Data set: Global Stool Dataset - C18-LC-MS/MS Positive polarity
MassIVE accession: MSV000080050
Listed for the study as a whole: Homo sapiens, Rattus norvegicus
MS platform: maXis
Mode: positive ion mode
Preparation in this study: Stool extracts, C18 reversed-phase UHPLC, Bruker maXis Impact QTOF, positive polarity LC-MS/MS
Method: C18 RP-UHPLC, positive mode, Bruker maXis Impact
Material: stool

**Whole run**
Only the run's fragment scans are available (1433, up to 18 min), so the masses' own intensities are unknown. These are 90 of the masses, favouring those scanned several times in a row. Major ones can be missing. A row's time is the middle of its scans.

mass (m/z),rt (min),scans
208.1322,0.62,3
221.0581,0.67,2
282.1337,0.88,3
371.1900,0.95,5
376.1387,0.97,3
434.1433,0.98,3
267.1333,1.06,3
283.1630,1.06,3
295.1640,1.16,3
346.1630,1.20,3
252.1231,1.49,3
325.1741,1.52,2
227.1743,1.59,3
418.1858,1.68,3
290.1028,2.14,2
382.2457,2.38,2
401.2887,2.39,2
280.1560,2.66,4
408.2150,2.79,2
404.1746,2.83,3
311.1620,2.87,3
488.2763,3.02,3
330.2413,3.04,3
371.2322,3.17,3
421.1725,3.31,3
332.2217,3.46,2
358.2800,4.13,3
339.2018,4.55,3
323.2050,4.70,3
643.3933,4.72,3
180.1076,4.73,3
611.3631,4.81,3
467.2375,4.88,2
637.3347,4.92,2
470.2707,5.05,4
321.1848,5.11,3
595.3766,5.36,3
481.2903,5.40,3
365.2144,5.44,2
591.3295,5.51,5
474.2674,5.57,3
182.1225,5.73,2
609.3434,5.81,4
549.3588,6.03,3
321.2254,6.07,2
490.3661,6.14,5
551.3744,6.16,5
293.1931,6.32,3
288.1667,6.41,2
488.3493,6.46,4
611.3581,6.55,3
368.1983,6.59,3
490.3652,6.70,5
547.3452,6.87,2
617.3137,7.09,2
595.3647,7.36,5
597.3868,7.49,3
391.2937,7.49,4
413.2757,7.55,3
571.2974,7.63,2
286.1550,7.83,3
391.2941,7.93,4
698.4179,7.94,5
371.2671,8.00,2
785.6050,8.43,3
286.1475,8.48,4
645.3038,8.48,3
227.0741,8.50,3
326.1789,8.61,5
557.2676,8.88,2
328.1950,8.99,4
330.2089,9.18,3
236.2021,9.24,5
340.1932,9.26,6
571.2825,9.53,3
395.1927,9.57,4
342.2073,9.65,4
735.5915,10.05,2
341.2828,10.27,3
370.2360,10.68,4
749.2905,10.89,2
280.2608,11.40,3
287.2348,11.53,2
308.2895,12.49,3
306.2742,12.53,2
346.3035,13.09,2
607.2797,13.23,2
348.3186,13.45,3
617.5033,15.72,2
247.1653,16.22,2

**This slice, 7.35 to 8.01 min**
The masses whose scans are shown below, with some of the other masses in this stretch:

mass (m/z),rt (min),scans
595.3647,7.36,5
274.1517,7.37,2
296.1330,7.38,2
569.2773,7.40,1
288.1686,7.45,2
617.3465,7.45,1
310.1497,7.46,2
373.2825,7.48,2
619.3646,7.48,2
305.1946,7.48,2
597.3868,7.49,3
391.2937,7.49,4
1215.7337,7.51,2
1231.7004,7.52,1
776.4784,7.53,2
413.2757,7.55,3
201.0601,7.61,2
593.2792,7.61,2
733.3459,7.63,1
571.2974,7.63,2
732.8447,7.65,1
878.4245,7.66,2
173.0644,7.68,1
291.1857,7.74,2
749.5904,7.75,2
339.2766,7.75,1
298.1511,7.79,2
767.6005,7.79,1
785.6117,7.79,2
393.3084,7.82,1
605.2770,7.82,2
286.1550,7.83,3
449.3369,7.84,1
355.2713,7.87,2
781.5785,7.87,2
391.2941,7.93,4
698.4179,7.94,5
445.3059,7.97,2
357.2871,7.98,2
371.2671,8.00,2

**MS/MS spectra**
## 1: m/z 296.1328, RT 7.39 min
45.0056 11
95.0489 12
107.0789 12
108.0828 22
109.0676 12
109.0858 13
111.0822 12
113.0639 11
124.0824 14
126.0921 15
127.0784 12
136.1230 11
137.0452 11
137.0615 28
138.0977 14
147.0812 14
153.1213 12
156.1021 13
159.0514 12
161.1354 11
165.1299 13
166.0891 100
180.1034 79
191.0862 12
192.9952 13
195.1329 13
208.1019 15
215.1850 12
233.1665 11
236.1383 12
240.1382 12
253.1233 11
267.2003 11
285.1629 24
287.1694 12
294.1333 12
By mass alone: 126.0921 C7H12NO+.

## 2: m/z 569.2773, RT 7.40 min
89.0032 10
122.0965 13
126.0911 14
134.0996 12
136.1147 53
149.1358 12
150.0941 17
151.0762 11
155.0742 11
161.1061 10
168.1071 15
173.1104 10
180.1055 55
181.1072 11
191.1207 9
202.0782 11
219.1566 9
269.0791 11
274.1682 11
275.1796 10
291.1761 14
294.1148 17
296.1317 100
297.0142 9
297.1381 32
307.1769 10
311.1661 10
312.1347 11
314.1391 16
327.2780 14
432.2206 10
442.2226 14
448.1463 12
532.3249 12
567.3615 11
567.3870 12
By mass alone: 151.0762 C9H11O2+, 122.0965 C8H12N+.

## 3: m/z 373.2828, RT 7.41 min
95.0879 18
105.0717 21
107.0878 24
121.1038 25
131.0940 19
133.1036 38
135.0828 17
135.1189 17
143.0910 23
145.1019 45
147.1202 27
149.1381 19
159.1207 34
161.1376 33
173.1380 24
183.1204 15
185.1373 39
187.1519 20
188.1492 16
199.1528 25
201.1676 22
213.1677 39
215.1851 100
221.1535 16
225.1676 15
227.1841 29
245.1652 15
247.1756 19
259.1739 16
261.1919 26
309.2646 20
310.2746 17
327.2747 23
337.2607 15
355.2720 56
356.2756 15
Losses from the precursor: H2O to 355.2720, 2 H2O to 337.2607, CH2O2 to 327.2747. Best ion formula, uncertain: C23H37N2O2+. This scan alone may not settle the call. Some main peaks are unassigned, so the spectrum may be mixed.

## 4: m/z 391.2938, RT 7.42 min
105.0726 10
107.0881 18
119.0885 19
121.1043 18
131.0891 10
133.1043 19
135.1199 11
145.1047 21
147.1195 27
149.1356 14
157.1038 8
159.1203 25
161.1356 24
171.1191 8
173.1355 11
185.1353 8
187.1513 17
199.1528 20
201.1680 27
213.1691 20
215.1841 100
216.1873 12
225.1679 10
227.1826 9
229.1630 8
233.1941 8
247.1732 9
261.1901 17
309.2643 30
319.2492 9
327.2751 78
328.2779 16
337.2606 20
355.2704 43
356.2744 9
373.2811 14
Losses from the precursor: H2O to 373.2811, 2 H2O to 355.2704, 3 H2O to 337.2606, CH2O2 + H2O to 327.2751. Best ion formula, uncertain: C23H39N2O3+. Another ion of the same compound would help confirm this. Some main peaks are unassigned, so the spectrum may be mixed.

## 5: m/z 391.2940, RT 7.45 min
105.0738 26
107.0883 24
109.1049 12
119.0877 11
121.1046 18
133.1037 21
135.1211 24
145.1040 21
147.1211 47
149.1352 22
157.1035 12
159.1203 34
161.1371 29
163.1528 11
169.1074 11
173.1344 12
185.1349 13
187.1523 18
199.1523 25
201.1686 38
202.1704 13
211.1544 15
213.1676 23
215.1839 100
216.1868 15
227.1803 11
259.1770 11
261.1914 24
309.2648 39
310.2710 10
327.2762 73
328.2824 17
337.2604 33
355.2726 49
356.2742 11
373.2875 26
Losses from the precursor: 2 H2O to 355.2726, 3 H2O to 337.2604, CH2O2 + H2O to 327.2762. Best ion formula, uncertain: C23H39N2O3+. Another ion of the same compound would help confirm this. Some main peaks are unassigned, so the spectrum may be mixed.

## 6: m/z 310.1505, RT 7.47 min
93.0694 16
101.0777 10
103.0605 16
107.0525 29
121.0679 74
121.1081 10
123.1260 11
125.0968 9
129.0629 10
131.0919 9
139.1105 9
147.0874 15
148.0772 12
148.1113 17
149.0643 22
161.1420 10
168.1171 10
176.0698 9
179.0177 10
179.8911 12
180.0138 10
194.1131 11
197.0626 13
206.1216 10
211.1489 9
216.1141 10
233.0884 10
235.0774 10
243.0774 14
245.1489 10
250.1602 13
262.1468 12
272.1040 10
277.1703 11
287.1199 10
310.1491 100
Losses from the precursor: CH4S to 262.1468. By mass alone: 125.0968 C8H13O+, 93.0694 C7H9+.

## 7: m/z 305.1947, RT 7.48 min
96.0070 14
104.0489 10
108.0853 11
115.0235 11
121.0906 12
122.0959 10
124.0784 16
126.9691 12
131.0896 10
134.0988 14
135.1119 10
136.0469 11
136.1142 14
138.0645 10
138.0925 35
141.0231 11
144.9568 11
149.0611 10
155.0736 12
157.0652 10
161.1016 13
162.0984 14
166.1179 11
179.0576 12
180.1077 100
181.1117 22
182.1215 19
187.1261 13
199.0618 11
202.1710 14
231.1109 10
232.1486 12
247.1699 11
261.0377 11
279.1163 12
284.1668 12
By mass alone: 135.1119 C5H15N2O2+, 122.0959 C8H12N+, 104.0489 C7H6N+.

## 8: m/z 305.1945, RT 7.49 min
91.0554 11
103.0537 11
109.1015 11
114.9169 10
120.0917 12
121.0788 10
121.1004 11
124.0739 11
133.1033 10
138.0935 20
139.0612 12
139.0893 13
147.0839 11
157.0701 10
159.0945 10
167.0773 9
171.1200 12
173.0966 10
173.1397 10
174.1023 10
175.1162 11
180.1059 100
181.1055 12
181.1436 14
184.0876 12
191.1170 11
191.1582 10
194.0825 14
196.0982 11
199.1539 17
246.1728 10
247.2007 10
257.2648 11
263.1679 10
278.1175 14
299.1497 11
By mass alone: 109.1015 C8H13+, 103.0537 C8H7+.

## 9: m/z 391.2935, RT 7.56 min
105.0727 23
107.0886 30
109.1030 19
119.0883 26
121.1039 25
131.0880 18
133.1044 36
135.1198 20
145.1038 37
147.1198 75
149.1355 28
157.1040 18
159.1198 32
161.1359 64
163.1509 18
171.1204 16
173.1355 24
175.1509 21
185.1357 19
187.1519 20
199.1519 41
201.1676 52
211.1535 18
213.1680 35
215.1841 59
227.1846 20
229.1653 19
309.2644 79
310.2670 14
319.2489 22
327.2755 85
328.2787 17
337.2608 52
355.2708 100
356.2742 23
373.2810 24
Losses from the precursor: H2O to 373.2810, 2 H2O to 355.2708, 3 H2O to 337.2608, CH2O2 + H2O to 327.2755.

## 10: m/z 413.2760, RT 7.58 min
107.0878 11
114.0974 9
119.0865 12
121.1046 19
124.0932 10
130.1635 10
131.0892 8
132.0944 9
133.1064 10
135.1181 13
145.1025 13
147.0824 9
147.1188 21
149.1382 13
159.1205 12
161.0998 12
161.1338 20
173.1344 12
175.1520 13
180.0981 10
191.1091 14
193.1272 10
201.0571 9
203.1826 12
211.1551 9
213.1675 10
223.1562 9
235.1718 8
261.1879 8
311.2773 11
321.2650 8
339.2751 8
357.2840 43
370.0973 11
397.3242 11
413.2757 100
Losses from the precursor: C2H2O3 to 339.2751. By mass alone: 149.1382 C5H17N4O+, 119.0865 C9H11+.

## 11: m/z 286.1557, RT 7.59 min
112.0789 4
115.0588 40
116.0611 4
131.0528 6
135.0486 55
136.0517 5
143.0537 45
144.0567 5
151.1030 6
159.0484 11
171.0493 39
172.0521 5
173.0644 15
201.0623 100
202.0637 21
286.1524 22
Likely formula C16H19N3O2 ([M+H]+, ion C16H20N3O2+). Some main peaks are unassigned, so the spectrum may be mixed.

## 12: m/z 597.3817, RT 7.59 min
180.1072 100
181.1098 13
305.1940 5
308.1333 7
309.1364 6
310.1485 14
Best ion formula, uncertain: C33H55O9+. The selected precursor is its M+2 isotope peak.

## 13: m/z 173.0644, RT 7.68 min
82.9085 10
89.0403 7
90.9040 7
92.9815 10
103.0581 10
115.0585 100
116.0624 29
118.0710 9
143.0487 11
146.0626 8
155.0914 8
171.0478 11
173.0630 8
Candidate ion formulas, none certain: C8H13O2S+, score 0.11.

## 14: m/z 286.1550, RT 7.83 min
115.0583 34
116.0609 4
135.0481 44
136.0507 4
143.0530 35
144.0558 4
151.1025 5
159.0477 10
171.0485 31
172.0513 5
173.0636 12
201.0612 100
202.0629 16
Likely formula C16H19N3O2 ([M+H]+, ion C16H20N3O2+). Some main peaks are unassigned, so the spectrum may be mixed.

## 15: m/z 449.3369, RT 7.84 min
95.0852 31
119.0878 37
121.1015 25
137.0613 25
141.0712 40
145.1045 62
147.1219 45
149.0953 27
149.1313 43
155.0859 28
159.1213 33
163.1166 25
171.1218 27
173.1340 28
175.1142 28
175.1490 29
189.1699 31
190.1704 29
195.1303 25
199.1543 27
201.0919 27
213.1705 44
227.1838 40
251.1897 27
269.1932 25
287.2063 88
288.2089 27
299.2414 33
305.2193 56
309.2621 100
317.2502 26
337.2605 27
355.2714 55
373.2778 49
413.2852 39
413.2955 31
Best ion formula, uncertain: C26H45N2O4+.

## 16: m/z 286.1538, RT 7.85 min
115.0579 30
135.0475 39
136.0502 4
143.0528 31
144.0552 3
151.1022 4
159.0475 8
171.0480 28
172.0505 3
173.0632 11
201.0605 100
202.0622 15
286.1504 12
Likely formula C16H19N3O2 ([M+H]+, ion C16H20N3O2+). Some main peaks are unassigned, so the spectrum may be mixed.

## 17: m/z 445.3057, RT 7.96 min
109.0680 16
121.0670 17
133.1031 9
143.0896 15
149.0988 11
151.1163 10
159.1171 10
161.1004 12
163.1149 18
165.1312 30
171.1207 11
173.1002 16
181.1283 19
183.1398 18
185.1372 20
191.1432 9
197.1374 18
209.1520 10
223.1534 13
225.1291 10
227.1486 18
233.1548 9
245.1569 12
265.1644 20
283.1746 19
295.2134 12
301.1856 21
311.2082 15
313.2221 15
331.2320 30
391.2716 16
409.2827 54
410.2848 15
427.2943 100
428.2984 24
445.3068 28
Losses from the precursor: H2O to 427.2943, 2 H2O to 409.2827, 3 H2O to 391.2716. By mass alone: 159.1171 C12H15+.

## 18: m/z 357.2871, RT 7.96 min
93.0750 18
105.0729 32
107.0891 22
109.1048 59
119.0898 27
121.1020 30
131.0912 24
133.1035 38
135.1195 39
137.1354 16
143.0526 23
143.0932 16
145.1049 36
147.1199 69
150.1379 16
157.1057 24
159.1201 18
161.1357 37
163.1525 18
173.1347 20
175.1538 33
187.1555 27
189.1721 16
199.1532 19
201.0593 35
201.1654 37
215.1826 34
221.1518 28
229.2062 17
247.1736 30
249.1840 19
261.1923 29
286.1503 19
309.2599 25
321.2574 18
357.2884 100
By mass alone: 121.1020 C9H13+.

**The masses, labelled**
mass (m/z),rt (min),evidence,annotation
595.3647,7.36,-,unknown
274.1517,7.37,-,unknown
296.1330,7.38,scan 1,unknown
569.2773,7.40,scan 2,unknown
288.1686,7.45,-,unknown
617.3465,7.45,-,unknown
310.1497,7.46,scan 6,unknown
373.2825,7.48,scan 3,tentatively C23H37N2O2+ (the spectrum may be mixed)
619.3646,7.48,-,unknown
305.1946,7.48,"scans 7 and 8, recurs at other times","unknown (perhaps background, or a peak's tail)"
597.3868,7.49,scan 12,perhaps an isotope peak of C33H55O9+
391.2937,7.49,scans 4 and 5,tentatively C23H39N2O3+ (the spectrum may be mixed)
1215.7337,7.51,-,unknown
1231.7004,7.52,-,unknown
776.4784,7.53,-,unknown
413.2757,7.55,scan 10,unknown
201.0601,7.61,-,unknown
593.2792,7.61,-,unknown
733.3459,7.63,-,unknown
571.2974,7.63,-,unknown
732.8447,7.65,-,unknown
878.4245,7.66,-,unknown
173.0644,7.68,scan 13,unknown
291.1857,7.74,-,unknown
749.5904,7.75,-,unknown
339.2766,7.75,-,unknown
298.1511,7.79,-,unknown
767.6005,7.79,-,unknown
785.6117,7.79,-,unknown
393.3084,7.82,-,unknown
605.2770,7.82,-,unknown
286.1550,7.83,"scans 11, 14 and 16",probably C16H19N3O2 [M+H]+ (the spectrum may be mixed)
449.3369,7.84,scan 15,tentatively C26H45N2O4+
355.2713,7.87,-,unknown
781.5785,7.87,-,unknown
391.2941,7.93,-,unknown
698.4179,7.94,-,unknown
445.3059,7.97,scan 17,unknown
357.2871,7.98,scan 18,unknown
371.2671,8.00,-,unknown